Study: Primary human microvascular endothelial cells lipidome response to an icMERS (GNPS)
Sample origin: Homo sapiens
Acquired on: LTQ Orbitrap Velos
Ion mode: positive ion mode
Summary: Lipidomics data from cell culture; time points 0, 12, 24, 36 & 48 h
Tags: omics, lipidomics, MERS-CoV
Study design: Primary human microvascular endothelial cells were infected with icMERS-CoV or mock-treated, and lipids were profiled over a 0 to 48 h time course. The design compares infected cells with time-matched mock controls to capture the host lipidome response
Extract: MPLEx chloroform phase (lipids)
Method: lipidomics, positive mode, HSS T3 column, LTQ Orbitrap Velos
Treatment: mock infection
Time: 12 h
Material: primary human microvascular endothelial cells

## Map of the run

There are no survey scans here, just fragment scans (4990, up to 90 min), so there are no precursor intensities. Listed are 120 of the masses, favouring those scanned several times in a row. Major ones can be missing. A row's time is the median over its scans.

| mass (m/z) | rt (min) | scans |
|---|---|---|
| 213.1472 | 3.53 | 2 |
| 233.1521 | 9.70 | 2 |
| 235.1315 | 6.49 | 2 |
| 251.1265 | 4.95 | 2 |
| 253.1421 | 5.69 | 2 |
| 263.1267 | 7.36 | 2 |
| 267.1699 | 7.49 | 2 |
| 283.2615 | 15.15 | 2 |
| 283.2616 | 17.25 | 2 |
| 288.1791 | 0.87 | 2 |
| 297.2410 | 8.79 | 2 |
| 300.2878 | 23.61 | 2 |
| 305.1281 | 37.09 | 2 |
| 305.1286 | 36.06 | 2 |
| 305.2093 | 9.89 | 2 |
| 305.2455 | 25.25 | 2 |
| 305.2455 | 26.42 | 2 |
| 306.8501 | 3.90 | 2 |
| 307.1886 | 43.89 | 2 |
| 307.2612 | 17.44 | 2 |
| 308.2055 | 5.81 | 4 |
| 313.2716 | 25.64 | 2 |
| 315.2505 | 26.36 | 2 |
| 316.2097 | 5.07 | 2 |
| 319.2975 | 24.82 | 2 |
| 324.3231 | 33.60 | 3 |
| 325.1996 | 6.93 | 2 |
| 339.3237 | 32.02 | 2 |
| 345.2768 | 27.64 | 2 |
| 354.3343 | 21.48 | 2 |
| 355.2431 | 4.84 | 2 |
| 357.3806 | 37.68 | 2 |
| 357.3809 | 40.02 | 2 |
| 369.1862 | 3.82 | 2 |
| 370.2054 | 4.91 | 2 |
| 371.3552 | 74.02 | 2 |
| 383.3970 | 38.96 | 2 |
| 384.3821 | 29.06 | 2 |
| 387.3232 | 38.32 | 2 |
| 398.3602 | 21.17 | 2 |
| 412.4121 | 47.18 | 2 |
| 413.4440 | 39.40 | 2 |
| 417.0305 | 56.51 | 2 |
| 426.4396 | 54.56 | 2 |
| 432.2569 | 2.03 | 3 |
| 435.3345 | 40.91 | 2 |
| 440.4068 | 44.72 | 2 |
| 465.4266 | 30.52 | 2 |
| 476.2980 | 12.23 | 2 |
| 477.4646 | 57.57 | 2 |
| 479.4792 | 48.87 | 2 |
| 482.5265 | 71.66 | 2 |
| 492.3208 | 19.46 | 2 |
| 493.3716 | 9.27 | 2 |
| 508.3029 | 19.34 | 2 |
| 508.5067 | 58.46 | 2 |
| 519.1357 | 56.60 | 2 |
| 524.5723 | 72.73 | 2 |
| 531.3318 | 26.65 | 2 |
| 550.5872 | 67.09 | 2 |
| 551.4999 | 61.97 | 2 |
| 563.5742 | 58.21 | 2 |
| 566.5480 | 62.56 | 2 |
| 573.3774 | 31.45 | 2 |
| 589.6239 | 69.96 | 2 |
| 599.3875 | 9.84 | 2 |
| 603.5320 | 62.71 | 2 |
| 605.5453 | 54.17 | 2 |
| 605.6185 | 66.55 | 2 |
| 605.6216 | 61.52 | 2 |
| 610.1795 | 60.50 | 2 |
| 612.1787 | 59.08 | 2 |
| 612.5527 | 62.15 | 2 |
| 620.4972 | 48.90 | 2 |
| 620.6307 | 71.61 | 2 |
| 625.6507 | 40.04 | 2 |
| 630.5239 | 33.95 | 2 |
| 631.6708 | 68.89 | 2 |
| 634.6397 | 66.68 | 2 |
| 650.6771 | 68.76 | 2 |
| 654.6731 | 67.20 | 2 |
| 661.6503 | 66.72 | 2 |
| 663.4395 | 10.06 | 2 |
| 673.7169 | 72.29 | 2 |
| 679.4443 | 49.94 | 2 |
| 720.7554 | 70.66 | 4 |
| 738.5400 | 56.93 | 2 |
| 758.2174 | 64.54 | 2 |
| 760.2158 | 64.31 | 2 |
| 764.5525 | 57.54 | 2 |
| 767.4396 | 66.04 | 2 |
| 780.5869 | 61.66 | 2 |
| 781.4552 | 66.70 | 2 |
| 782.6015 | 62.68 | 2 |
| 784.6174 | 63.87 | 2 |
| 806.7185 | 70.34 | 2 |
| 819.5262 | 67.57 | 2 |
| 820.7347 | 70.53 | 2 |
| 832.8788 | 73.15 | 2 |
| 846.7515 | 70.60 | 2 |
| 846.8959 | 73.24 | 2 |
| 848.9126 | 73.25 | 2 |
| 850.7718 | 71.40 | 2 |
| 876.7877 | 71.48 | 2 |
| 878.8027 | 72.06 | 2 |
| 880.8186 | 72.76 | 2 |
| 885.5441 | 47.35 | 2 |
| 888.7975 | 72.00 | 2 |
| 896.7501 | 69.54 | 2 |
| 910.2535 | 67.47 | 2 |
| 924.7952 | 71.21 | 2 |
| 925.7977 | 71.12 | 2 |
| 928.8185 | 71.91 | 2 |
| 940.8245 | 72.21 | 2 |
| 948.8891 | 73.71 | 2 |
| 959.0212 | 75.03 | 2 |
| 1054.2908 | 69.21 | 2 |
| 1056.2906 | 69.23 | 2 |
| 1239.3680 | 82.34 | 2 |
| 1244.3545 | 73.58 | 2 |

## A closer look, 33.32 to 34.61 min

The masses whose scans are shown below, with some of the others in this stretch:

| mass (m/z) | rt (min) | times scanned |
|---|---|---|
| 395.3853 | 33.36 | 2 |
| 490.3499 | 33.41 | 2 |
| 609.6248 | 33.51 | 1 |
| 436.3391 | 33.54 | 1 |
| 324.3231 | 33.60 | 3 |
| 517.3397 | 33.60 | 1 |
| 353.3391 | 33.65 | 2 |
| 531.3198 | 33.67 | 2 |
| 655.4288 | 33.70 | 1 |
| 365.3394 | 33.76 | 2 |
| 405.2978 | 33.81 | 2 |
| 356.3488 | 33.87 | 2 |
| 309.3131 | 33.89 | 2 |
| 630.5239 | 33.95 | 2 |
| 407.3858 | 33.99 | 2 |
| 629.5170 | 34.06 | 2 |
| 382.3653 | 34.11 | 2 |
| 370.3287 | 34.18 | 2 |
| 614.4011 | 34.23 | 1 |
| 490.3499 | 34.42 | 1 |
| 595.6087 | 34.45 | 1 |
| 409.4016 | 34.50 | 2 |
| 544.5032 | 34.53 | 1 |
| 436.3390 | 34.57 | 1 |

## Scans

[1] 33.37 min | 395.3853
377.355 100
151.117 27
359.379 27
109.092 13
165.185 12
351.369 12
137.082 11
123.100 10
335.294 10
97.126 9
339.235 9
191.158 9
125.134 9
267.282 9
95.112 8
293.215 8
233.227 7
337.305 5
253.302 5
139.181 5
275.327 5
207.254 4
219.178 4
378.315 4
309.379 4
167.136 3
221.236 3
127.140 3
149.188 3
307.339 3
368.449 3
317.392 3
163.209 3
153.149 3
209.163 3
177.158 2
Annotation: Composition C26H51O2+; not identified further. A better scan would help confirm this. Much of the strong signal is not assigned to this ion.

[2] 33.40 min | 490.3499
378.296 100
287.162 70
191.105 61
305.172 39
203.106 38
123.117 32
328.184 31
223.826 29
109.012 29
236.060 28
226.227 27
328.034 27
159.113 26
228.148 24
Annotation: Best ion formula, uncertain: C29H48NO5+.

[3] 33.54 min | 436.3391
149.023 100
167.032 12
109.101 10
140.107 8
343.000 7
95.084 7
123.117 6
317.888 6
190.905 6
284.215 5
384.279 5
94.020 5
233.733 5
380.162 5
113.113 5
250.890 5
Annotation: Composition C26H46NO4+; not identified further.
Fragment ions: m/z 95.084 C7H11+; m/z 109.101 C8H13+; m/z 123.117 C9H15+; m/z 149.023 C8H5O3+; m/z 167.032 C8H7O4+
Possible structures for C26H42O4 [M+NH4]+ (probability): Dinonyl phthalate, CCCCCCCCCOC(=O)c1ccccc1C(=O)OCCCCCCCCC (13%); 2-octadecoxycarbonylbenzoic acid, CCCCCCCCCCCCCCCCCCOC(=O)c1ccccc1C(=O)O (7%); Octyl decyl phthalate, CCCCCCCCCCOC(=O)c1ccccc1C(=O)OCCCCCCCC (5%); 2-(16-methylheptadecan-7-yloxycarbonyl)benzoic acid, CCCCCCC(CCCCCCCCC(C)C)OC(=O)c1ccccc1C(=O)O (4%); 2-(2-methylheptadecan-4-yloxycarbonyl)benzoic acid, CCCCCCCCCCCCCC(CC(C)C)OC(=O)c1ccccc1C(=O)O (3%); something else (68%)

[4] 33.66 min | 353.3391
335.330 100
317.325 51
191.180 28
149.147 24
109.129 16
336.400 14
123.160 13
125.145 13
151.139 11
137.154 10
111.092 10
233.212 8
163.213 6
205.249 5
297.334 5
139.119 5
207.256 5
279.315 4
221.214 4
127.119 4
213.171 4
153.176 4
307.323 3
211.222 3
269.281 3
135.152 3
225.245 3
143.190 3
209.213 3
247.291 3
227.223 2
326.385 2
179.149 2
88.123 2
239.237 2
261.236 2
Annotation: Best ion formula, uncertain: C23H45O2+.

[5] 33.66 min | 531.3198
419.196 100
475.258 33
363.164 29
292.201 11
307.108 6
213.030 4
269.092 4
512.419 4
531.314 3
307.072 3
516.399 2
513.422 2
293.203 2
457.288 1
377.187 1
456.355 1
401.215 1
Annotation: Best ion formula, uncertain: C31H48O5P+.
Fragment ions: m/z 213.030 C9H10O4P+; m/z 307.108 C16H20O4P+; m/z 419.196 C23H32O5P+; m/z 475.258 C27H40O5P+ (C4H8 lost)

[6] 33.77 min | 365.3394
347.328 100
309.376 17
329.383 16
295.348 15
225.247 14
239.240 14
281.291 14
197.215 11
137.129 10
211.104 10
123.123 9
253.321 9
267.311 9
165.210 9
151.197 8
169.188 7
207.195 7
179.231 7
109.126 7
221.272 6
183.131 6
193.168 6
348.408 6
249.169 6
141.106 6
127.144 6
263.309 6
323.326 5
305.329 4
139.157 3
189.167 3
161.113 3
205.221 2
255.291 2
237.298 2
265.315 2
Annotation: Likely formula C24H44O2 ([M+H]+, ion C24H45O2+).

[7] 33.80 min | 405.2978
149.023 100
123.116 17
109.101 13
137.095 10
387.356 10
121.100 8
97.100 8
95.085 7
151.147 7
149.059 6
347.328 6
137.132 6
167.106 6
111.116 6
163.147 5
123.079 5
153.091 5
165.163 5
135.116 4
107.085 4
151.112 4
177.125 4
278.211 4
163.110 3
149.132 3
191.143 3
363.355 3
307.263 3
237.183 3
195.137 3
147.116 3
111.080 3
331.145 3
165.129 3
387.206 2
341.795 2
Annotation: Likely formula C25H40O4 ([M+H]+, ion C25H41O4+).
Fragment ions: m/z 95.085 C7H11+; m/z 97.100 C7H13+; m/z 107.085 C8H11+; m/z 109.101 C8H13+; m/z 111.116 C8H15+; m/z 121.100 C9H13+; m/z 123.079 C8H11O+; m/z 123.116 C9H15+; m/z 135.116 C10H15+; m/z 137.095 C9H13O+; m/z 137.132 C10H17+; m/z 149.023 C8H5O3+; m/z 149.059 C9H9O2+; m/z 151.147 C11H19+; m/z 153.091 C9H13O2+; m/z 163.147 C12H19+; m/z 165.163 C12H21+; m/z 167.106 C10H15O2+

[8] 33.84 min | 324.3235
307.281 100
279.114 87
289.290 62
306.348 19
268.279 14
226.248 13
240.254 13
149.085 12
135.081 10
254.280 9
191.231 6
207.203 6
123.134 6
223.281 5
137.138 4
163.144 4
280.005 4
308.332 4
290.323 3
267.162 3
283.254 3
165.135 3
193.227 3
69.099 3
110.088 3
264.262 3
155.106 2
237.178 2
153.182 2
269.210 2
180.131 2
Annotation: Best ion formula, uncertain: C21H42NO+. A better scan would help confirm this.

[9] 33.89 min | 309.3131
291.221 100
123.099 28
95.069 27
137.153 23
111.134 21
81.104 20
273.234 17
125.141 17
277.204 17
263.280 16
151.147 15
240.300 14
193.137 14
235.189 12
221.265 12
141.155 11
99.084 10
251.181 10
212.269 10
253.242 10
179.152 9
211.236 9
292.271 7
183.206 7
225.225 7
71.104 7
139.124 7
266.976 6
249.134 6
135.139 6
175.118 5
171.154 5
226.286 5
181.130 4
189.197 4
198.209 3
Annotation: Composition C21H41O+; not identified further. A better scan would help confirm this.

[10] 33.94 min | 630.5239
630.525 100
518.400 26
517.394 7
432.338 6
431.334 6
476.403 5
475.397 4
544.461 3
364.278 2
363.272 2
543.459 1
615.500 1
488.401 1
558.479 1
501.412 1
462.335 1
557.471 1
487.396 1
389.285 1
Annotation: Candidate ion formulas, none certain: C40H72NO2S+ 0.66. Top candidate: [M+H]+ of C40H71NO2S. Assuming C40H72NO2S+: fragment formulas: 543.459 C36H63OS+, 518.400 C32H56NO2S+, 475.397 C31H55OS+.

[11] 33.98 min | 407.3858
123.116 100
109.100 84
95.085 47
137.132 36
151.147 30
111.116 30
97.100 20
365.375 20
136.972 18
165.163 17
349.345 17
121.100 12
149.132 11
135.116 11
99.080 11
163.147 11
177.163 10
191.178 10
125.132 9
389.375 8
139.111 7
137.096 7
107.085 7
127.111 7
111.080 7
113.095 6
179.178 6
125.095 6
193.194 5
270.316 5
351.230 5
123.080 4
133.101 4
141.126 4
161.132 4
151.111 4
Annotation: Likely formula C27H50O2 ([M+H]+, ion C27H51O2+).
Fragment ions: m/z 95.085 C7H11+; m/z 97.100 C7H13+; m/z 99.080 C6H11O+; m/z 107.085 C8H11+; m/z 109.100 C8H13+; m/z 111.080 C7H11O+; m/z 111.116 C8H15+; m/z 113.095 C7H13O+; m/z 121.100 C9H13+; m/z 123.080 C8H11O+; m/z 123.116 C9H15+; m/z 125.095 C8H13O+; m/z 125.132 C9H17+; m/z 127.111 C8H15O+; m/z 133.101 C10H13+; m/z 135.116 C10H15+; m/z 137.096 C9H13O+; m/z 137.132 C10H17+; m/z 139.111 C9H15O+; m/z 141.126 C9H17O+; m/z 149.132 C11H17+; m/z 151.147 C11H19+; m/z 161.132 C12H17+; m/z 163.147 C12H19+; m/z 165.163 C12H21+; m/z 177.163 C13H21+; m/z 179.178 C13H23+; m/z 191.178 C14H23+; m/z 193.194 C14H25+; m/z 349.345 C24H45O+ (C3H6O lost); m/z 365.375 C25H49O+ (C2H2O lost); m/z 389.375 C27H49O+ (H2O lost)

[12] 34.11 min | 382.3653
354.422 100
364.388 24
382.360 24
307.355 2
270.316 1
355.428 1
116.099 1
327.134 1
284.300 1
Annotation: Composition C24H48NO2+; not identified further. A better scan would help confirm this. Much of the strong signal is not assigned to this ion.

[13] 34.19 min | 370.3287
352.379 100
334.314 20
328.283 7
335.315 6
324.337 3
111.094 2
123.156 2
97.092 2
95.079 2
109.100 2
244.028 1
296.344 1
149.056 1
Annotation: Best ion formula, uncertain: C22H44NO3+. Much of the strong signal is not assigned to this ion.

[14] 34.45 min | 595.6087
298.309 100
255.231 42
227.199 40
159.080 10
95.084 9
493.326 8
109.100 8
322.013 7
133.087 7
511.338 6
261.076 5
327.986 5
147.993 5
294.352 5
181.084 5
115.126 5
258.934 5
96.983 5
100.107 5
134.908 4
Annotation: Composition C38H79N2O2+; not identified further.
Fragment ions: m/z 95.084 C7H11+; m/z 109.100 C8H13+; m/z 227.199 C14H27O2+; m/z 255.231 C16H31O2+; m/z 298.309 C19H40NO+

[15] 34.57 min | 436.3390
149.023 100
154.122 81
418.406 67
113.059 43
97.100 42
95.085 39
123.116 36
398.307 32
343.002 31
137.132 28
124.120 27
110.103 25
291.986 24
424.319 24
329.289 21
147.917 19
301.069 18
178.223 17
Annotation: Composition C26H46NO4+; not identified further.
Fragment ions: m/z 95.085 C7H11+; m/z 97.100 C7H13+; m/z 113.059 C6H9O2+; m/z 123.116 C9H15+; m/z 137.132 C10H17+; m/z 149.023 C8H5O3+; m/z 154.122 C9H16NO+

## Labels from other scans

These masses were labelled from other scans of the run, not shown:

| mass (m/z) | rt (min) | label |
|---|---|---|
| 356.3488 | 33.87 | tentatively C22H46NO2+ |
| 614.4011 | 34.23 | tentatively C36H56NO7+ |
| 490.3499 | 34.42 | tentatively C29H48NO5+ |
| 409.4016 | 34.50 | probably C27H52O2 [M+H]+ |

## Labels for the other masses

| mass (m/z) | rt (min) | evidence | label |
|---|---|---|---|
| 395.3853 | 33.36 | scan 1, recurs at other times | probably C26H51O2+ (the spectrum may be mixed) (perhaps background, or a peak's tail) |
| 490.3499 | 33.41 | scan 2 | tentatively C29H48NO5+ |
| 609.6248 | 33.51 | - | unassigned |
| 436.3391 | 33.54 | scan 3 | C26H46NO4+ |
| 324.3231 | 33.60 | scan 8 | tentatively C21H42NO+ |
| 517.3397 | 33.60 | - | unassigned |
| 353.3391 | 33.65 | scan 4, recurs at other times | tentatively C23H45O2+ (perhaps background, or a peak's tail) |
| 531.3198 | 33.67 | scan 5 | tentatively C31H48O5P+ |
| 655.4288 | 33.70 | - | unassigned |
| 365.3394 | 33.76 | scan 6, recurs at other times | probably C24H44O2 [M+H]+ (perhaps background, or a peak's tail) |
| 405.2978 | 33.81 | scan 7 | probably C25H40O4 [M+H]+ |
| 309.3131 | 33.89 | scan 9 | probably C21H41O+ |
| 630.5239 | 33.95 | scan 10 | unassigned |
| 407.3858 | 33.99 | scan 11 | probably C27H50O2 [M+H]+ |
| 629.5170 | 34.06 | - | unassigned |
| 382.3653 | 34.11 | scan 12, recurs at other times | probably C24H48NO2+ (the spectrum may be mixed) (perhaps background, or a peak's tail) |
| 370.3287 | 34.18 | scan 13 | tentatively C22H44NO3+ (the spectrum may be mixed) |
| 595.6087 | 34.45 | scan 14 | C38H79N2O2+ |
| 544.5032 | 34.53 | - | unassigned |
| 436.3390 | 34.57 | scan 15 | C26H46NO4+ |